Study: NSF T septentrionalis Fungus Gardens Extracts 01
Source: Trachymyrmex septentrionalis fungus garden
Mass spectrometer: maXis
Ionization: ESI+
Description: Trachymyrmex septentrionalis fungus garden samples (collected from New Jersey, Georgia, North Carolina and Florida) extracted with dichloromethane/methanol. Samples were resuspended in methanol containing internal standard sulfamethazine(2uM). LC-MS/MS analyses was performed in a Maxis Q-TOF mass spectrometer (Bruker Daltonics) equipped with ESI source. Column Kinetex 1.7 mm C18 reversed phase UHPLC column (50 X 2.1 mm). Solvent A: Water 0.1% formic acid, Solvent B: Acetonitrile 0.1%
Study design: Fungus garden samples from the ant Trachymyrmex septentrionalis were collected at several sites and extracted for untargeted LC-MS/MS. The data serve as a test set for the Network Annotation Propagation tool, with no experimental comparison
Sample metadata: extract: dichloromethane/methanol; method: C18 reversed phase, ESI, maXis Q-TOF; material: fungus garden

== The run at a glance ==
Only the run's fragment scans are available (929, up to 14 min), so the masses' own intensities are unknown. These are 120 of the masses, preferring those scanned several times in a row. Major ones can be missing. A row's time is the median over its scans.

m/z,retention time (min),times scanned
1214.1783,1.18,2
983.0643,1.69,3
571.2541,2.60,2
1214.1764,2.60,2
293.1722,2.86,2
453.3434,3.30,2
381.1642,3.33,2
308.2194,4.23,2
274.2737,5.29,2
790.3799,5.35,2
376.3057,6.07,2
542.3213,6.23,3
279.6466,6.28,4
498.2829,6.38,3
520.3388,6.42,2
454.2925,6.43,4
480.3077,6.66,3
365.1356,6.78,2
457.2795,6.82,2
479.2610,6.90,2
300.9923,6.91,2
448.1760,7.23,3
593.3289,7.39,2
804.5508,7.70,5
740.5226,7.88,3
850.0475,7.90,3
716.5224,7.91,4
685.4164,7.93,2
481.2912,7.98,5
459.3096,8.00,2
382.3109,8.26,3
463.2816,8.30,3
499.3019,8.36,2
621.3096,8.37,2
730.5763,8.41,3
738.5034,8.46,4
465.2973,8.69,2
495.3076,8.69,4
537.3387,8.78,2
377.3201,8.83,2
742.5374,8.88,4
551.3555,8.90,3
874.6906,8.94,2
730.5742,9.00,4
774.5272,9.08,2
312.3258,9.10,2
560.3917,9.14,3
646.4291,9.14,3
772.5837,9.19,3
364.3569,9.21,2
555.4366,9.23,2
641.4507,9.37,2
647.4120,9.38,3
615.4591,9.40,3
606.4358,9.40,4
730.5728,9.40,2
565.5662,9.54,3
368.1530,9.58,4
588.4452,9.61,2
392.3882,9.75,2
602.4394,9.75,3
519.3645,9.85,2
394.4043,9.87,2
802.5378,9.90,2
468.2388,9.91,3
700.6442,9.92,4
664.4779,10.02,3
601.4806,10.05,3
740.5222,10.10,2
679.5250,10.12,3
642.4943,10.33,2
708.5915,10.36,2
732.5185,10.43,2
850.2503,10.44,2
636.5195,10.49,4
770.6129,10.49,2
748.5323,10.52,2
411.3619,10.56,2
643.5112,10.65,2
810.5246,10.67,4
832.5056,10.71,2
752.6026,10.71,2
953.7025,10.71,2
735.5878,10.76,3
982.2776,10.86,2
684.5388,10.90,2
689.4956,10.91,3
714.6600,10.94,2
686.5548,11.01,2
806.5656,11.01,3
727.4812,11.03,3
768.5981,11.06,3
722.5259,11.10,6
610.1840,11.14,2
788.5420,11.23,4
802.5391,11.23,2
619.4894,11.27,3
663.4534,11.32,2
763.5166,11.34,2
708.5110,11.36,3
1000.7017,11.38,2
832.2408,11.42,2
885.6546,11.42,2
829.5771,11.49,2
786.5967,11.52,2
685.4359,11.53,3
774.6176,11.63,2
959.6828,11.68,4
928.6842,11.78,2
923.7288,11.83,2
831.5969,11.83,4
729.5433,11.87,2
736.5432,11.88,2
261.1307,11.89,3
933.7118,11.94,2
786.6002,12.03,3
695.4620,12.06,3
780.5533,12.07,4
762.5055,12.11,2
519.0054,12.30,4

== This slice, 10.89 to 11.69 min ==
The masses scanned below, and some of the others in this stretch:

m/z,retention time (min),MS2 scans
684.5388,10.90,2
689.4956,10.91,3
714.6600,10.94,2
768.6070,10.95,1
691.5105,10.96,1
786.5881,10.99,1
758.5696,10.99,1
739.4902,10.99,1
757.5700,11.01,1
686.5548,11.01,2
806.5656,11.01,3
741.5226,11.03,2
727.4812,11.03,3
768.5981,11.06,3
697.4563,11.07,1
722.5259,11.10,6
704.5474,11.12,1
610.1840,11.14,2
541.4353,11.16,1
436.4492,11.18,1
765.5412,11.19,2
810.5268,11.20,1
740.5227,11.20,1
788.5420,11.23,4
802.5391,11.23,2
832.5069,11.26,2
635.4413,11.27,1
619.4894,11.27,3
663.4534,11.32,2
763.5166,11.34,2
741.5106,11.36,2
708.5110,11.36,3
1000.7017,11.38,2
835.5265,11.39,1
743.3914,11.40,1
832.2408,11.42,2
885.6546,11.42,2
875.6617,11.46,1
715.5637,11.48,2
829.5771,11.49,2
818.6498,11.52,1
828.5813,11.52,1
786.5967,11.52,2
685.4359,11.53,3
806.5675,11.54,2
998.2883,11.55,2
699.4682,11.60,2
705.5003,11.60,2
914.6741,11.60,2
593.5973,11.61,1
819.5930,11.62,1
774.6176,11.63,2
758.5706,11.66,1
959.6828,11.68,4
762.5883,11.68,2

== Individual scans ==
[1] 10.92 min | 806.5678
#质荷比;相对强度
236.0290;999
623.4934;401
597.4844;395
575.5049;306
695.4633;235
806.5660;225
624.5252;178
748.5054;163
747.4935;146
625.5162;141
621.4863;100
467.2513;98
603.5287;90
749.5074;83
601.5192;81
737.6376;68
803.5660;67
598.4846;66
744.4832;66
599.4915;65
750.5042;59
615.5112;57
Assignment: Tentatively the lipid PC O-36:4;O (C44H82NO8P, [M+Na]+). A better scan would help confirm this.
Annotated peaks: 806.5660 = C44H82NNaO8P+ precursor; 750.5042 = C40H74NNaO8P+ (loss of C4H8); 749.5074 = C41H75NaO8P+ (loss of C3H7N); 747.4935 = C41H73NaO8P+ (loss of C3H9N); 601.5192 = C39H69O4+; 575.5049 = C37H67O4+; 467.2513 = C23H41NaO6P+; 236.0290 = C5H12NNaO6P+

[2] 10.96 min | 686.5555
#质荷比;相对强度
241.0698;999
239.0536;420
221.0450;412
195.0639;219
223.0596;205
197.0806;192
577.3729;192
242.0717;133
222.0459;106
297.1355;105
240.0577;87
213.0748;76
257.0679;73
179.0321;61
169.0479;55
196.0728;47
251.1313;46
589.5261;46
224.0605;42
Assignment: Best ion formula, uncertain: C39H76NO8+. A better scan would help confirm this.
Annotated peaks: 241.0698 = C11H13O6+; 223.0596 = C11H11O5+; 221.0450 = C11H9O5+; 213.0748 = C10H13O5+; 197.0806 = C10H13O4+

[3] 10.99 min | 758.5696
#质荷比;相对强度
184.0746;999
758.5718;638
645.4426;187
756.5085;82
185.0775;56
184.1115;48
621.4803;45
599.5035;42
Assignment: Level 3: PC 34:2 | C42H80NO8P | [M+H]+.
Annotated peaks: 758.5718 = C42H81NO8P+ precursor; 599.5035 = C39H67O4+; 184.1115 = C13H14N+; 184.0746 = C12H10NO+

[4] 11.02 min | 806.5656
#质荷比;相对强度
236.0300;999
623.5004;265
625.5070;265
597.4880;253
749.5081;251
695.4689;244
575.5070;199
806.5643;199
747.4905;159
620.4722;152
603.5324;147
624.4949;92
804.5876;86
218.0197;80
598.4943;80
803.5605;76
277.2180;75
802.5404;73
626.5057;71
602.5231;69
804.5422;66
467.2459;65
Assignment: Best ion formula, uncertain: C44H82NNaO8P+.
Annotated peaks: 806.5643 = C44H82NNaO8P+ precursor; 749.5081 = C41H75NaO8P+ (loss of C3H7N); 747.4905 = C41H73NaO8P+ (loss of C3H9N); 597.4880 = C39H65O4+; 236.0300 = C5H12NNaO6P+; 218.0197 = C5H10NNaO5P+

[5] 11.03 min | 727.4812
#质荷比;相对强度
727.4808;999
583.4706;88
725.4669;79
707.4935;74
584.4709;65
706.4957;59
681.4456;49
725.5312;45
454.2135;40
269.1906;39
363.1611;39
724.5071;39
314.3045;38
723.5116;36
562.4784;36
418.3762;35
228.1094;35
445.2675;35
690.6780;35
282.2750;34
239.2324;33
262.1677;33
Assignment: Best ion formula, uncertain: C45H69NaO4P+. Another ion of the same compound would help confirm this.

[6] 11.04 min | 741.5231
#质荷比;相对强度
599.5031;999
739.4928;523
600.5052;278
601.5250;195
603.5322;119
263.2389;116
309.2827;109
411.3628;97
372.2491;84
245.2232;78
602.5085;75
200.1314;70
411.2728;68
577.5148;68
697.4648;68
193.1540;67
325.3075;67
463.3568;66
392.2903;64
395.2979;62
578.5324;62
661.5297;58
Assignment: Best ion formula, uncertain: C41H75NO8P+. What was isolated is the M+1 isotope of that ion.

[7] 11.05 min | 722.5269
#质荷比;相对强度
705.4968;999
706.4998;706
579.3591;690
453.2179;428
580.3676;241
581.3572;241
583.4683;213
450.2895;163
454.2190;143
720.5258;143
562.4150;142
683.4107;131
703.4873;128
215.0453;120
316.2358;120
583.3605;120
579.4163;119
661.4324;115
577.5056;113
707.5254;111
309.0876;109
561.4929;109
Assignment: Best ion formula, uncertain: C45H73NO4P+. Another ion of the same compound would help confirm this.

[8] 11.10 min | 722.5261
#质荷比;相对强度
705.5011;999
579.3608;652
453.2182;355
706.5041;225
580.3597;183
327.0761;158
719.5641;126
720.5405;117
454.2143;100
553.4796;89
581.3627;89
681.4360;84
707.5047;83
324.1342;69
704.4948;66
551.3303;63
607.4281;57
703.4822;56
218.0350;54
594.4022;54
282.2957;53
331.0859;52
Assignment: Best ion formula, uncertain: C45H73NO4P+. Another ion of the same compound would help confirm this.
Annotated peaks: 705.5011 = C45H70O4P+ (loss of NH3); 607.4281 = C39H60O3P+; 579.3608 = C36H52O4P+; 551.3303 = C34H48O4P+; 454.2143 = C26H33NO4P+; 453.2182 = C27H34O4P+; 324.1342 = C16H23NO4P+

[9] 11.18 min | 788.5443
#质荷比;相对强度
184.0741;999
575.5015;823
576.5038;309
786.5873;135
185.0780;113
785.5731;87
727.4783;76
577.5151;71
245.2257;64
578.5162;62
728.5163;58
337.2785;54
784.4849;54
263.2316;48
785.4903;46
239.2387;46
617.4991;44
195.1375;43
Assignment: Likely formula C42H78NO10P ([M+H]+, ion C42H79NO10P+). Class: Glycerophospholipids. A better scan would help confirm this.
Annotated peaks: 578.5162 = C36H68NO4+; 575.5015 = C37H67O4+; 245.2257 = C18H29+; 195.1375 = C12H19O2+; 184.0741 = C5H15NO4P+
Chance of each structure for C42H78NO10P [M+H]+: CCCCCC=CCC=CCCCCCCCC(=O)OC(COC(=O)CCCCCCCCCCCCCCC)COP(=O)(O)OCCNC(C)C(=O)O, p=0.23; other, p=0.77

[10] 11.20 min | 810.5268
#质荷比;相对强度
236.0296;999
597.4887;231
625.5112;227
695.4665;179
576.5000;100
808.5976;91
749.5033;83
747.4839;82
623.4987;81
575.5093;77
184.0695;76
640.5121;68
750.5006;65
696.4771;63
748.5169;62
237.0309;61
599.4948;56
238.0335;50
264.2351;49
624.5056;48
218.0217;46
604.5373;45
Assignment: Appears at about the same time as scan 9, and together they fit one molecule, C42H78NO10P, as [M+H]+ there and [M+Na]+ here. Tentatively the lipid PS 36:2 (C42H78NO10P, [M+Na]+). Another ion of the same compound would help confirm this.
Annotated peaks: 750.5006 = C40H74NNaO8P+ (loss of C2H4O2); 597.4887 = C39H65O4+; 236.0296 = C5H12NNaO6P+

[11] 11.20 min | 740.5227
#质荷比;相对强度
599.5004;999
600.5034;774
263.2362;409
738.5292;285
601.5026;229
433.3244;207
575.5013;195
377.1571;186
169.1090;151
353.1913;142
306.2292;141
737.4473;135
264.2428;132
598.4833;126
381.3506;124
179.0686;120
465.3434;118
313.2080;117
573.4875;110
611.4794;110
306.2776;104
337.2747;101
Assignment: PE 36:4, C41H74NO8P, [M+H]+; phosphatidylethanolamine by its class-specific fragments.
Annotated peaks: 611.4794 = C36H68O5P+; 599.5004 = C39H67O4+; 598.4833 = C38H64NO4+; 575.5013 = C37H67O4+; 573.4875 = C37H65O4+; 381.3506 = C28H45+; 353.1913 = C26H25O+; 337.2747 = C21H37O3+; 306.2776 = C20H36NO+; 263.2362 = C18H31O+

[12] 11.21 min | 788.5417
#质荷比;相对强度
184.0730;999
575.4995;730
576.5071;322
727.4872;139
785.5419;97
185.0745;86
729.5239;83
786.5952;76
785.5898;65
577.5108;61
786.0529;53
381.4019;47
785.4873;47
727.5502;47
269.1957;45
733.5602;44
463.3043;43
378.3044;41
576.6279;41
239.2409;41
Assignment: Elutes with scan 10, and the two masses fit one molecule, C42H78NO10P, as [M+Na]+ there and [M+H]+ here. Likely the lipid PS 36:2 (C42H78NO10P, [M+H]+).
Annotated peaks: 727.4872 = C40H72O9P+ (loss of C2H7NO); 463.3043 = C27H43O6+; 184.0730 = C5H15NO4P+

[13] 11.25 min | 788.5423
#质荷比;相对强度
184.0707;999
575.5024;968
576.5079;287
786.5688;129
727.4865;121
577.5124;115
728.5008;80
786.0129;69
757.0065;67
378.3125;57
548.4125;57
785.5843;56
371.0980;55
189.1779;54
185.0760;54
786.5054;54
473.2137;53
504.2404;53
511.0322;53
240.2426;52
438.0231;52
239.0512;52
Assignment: Appears at about the same time as scan 10, and the two masses fit one molecule, C42H78NO10P, as [M+Na]+ there and [M+H]+ here. That would make the ion C42H79NO10P+.

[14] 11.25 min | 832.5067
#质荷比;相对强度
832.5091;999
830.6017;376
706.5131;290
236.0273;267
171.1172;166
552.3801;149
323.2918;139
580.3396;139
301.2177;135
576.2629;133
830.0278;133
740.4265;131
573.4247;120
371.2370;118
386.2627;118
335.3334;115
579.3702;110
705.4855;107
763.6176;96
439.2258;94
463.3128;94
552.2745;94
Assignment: Elutes with scan 12, and the two masses fit one molecule, C42H78NO10P, as [M+H]+ there and [M+2Na-H]+ here. Going by this scan only: Not annotated.

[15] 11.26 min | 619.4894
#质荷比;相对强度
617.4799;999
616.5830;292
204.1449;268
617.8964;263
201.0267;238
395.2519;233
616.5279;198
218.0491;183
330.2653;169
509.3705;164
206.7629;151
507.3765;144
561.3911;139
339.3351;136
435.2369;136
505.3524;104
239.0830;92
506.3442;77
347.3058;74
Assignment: Best ion formula, uncertain: C38H67O6+. A better scan would help confirm this.

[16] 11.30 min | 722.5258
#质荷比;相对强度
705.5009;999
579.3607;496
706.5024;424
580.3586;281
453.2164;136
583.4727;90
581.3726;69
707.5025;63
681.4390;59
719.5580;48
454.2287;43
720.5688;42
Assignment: Best ion formula, uncertain: C45H73NO4P+. Another ion of the same compound would help confirm this.
Annotated peaks: 705.5009 = C45H70O4P+ (loss of NH3); 581.3726 = C36H54O4P+; 579.3607 = C36H52O4P+; 453.2164 = C27H34O4P+

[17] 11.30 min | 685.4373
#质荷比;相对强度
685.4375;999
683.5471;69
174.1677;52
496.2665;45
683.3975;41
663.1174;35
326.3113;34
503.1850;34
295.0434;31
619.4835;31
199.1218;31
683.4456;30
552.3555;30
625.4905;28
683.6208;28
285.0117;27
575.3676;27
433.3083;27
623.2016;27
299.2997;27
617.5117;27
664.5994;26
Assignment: Best ion formula, uncertain: C42H63NaO4P+. A better scan would help confirm this.

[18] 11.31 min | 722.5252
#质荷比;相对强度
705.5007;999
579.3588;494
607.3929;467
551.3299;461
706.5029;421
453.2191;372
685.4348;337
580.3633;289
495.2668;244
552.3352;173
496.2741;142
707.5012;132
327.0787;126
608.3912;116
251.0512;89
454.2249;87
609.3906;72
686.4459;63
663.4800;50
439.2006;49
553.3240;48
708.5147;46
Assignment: Best ion formula, uncertain: C45H73NO4P+. Another ion of the same compound would help confirm this.
Annotated peaks: 707.5012 = C44H70NO4P+•; 705.5007 = C45H70O4P+ (loss of NH3); 607.3929 = C38H56O4P+; 579.3588 = C36H52O4P+; 551.3299 = C34H48O4P+; 496.2741 = C30H41O4P+•; 495.2668 = C30H40O4P+; 453.2191 = C27H34O4P+

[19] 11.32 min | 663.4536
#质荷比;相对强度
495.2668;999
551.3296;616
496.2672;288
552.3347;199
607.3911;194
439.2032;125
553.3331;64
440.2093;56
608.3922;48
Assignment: Tris(2,4-di-tert-butylphenyl)phosphate, C42H63O4P, [M+H]+, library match (level 2). SMILES CC(C)(C)c1ccc(OP(=O)(Oc2ccc(C(C)(C)C)cc2C(C)(C)C)Oc2ccc(C(C)(C)C)cc2C(C)(C)C)c(C(C)(C)C)c1.
Annotated peaks: 607.3911 = C38H56O4P+ (loss of C4H8); 551.3296 = C34H48O4P+; 495.2668 = C30H40O4P+; 439.2032 = C26H32O4P+

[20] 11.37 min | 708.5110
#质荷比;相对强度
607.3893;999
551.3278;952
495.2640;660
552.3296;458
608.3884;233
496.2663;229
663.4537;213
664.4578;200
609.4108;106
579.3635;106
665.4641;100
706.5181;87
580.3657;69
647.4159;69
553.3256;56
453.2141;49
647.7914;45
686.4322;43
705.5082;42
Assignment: Candidate ion formulas, none certain: C44H71NO4P+ 0.12. Neutral losses: C2H7N to 663.4537.

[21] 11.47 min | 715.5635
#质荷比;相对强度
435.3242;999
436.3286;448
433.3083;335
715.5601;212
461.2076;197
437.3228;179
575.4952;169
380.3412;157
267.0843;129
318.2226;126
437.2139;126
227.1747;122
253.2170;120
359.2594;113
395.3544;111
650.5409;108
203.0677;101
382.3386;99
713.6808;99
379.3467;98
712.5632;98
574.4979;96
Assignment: Best ion formula, uncertain: C46H76NaO4+.
Annotated peaks: 715.5601 = C46H76NaO4+ precursor; 359.2594 = C23H35O3+; 253.2170 = C16H29O2+; 203.0677 = C10H12NaO3+

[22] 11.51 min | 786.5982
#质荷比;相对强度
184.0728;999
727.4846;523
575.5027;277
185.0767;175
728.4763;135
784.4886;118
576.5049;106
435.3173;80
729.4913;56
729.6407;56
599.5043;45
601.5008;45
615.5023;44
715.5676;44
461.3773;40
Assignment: Lipid: PC 36:2 (C44H84NO8P, [M+H]+).
Annotated peaks: 575.5027 = C37H67O4+; 184.0728 = C5H15NO4P+

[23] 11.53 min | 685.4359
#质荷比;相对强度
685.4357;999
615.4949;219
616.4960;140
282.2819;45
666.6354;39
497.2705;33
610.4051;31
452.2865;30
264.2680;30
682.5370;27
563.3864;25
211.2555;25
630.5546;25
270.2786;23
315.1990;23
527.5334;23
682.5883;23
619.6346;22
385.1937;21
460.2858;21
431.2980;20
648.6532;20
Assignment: Best ion formula, uncertain: C42H63NaO4P+. A better scan would help confirm this.

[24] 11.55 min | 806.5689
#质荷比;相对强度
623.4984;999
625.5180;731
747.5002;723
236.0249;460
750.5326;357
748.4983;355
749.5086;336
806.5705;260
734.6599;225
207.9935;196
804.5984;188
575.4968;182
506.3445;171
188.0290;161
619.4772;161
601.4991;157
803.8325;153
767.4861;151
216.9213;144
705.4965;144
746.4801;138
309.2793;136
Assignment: Best ion formula, uncertain: C46H81NO8P+. A better scan would help confirm this.

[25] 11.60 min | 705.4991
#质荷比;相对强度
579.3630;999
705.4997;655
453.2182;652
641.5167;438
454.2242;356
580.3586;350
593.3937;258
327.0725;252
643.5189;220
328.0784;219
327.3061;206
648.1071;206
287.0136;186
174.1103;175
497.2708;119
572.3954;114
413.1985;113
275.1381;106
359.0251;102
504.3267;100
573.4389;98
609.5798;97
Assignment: Best ion formula, uncertain: C45H70O4P+. A better scan would help confirm this.

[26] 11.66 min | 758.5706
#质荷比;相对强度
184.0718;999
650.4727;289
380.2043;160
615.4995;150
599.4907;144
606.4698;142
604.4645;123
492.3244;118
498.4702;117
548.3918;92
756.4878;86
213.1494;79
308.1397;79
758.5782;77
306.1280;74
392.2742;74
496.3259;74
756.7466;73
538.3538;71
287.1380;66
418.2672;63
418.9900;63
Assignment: PC 34:2, C42H80NO8P, [M+H]+; phosphatidylcholine by its class-specific fragments.
Annotated peaks: 650.4727 = C34H69NO8P+; 615.4995 = C39H67O5+; 308.1397 = C16H23NO3P+

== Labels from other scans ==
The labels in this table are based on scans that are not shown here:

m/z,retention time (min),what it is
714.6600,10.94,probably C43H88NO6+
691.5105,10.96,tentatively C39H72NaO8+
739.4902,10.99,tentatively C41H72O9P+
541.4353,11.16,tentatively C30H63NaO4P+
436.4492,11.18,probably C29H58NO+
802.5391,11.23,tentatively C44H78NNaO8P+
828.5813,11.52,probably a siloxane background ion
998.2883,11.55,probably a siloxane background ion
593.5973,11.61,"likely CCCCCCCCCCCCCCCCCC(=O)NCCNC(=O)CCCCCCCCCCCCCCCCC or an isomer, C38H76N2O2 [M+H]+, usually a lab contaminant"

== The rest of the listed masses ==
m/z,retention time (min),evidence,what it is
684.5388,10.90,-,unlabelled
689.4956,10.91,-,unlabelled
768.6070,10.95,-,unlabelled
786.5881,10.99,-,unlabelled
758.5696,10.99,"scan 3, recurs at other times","PC 34:2, C42H80NO8P [M+H]+ (perhaps background, or a peak's tail)"
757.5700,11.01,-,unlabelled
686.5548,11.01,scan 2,tentatively C39H76NO8+
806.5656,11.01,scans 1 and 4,"tentatively PC O-36:4;O, C44H82NO8P [M+Na]+"
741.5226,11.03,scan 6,perhaps an isotope peak of C41H75NO8P+
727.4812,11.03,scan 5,tentatively C45H69NaO4P+
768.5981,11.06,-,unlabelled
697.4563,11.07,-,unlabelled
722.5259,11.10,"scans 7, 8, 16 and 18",tentatively C45H73NO4P+
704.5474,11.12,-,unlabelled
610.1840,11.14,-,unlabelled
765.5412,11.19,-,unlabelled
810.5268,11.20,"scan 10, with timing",probably [M+Na]+ of the molecule that gives 788.5420 (likely PS 36:2)
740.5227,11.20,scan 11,"PE 36:4, C41H74NO8P [M+H]+"
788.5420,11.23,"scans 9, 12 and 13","likely PS 36:2, C42H78NO10P [M+H]+"
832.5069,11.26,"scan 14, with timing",probably [M+2Na-H]+ of the molecule that gives 788.5420 (likely PS 36:2)
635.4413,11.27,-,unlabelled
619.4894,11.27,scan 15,tentatively C38H67O6+
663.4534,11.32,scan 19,"putatively Tris(2,4-di-tert-butylphenyl)phosphate, C42H63O4P [M+H]+, usually a lab contaminant"
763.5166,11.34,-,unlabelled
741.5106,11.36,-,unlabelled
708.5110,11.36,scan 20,unlabelled
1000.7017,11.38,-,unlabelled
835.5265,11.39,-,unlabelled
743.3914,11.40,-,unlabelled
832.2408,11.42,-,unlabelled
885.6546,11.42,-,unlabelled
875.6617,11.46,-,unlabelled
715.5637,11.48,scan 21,tentatively C46H76NaO4+
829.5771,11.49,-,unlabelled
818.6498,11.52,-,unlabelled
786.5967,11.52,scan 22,"PC 36:2, C44H84NO8P [M+H]+"
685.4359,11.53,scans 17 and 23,tentatively C42H63NaO4P+
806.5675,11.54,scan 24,tentatively C46H81NO8P+
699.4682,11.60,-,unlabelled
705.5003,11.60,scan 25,tentatively C45H70O4P+
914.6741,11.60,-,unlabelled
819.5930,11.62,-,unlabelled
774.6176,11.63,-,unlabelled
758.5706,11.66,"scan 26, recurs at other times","PC 34:2, C42H80NO8P [M+H]+ (perhaps background, or a peak's tail)"
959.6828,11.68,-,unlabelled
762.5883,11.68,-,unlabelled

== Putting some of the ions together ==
- At 11.23 min, 3 masses probably come from one molecule, likely PS 36:2 (C42H78NO10P): 788.5420 [M+H]+, 810.5268 [M+Na]+ and 832.5069 [M+2Na-H]+.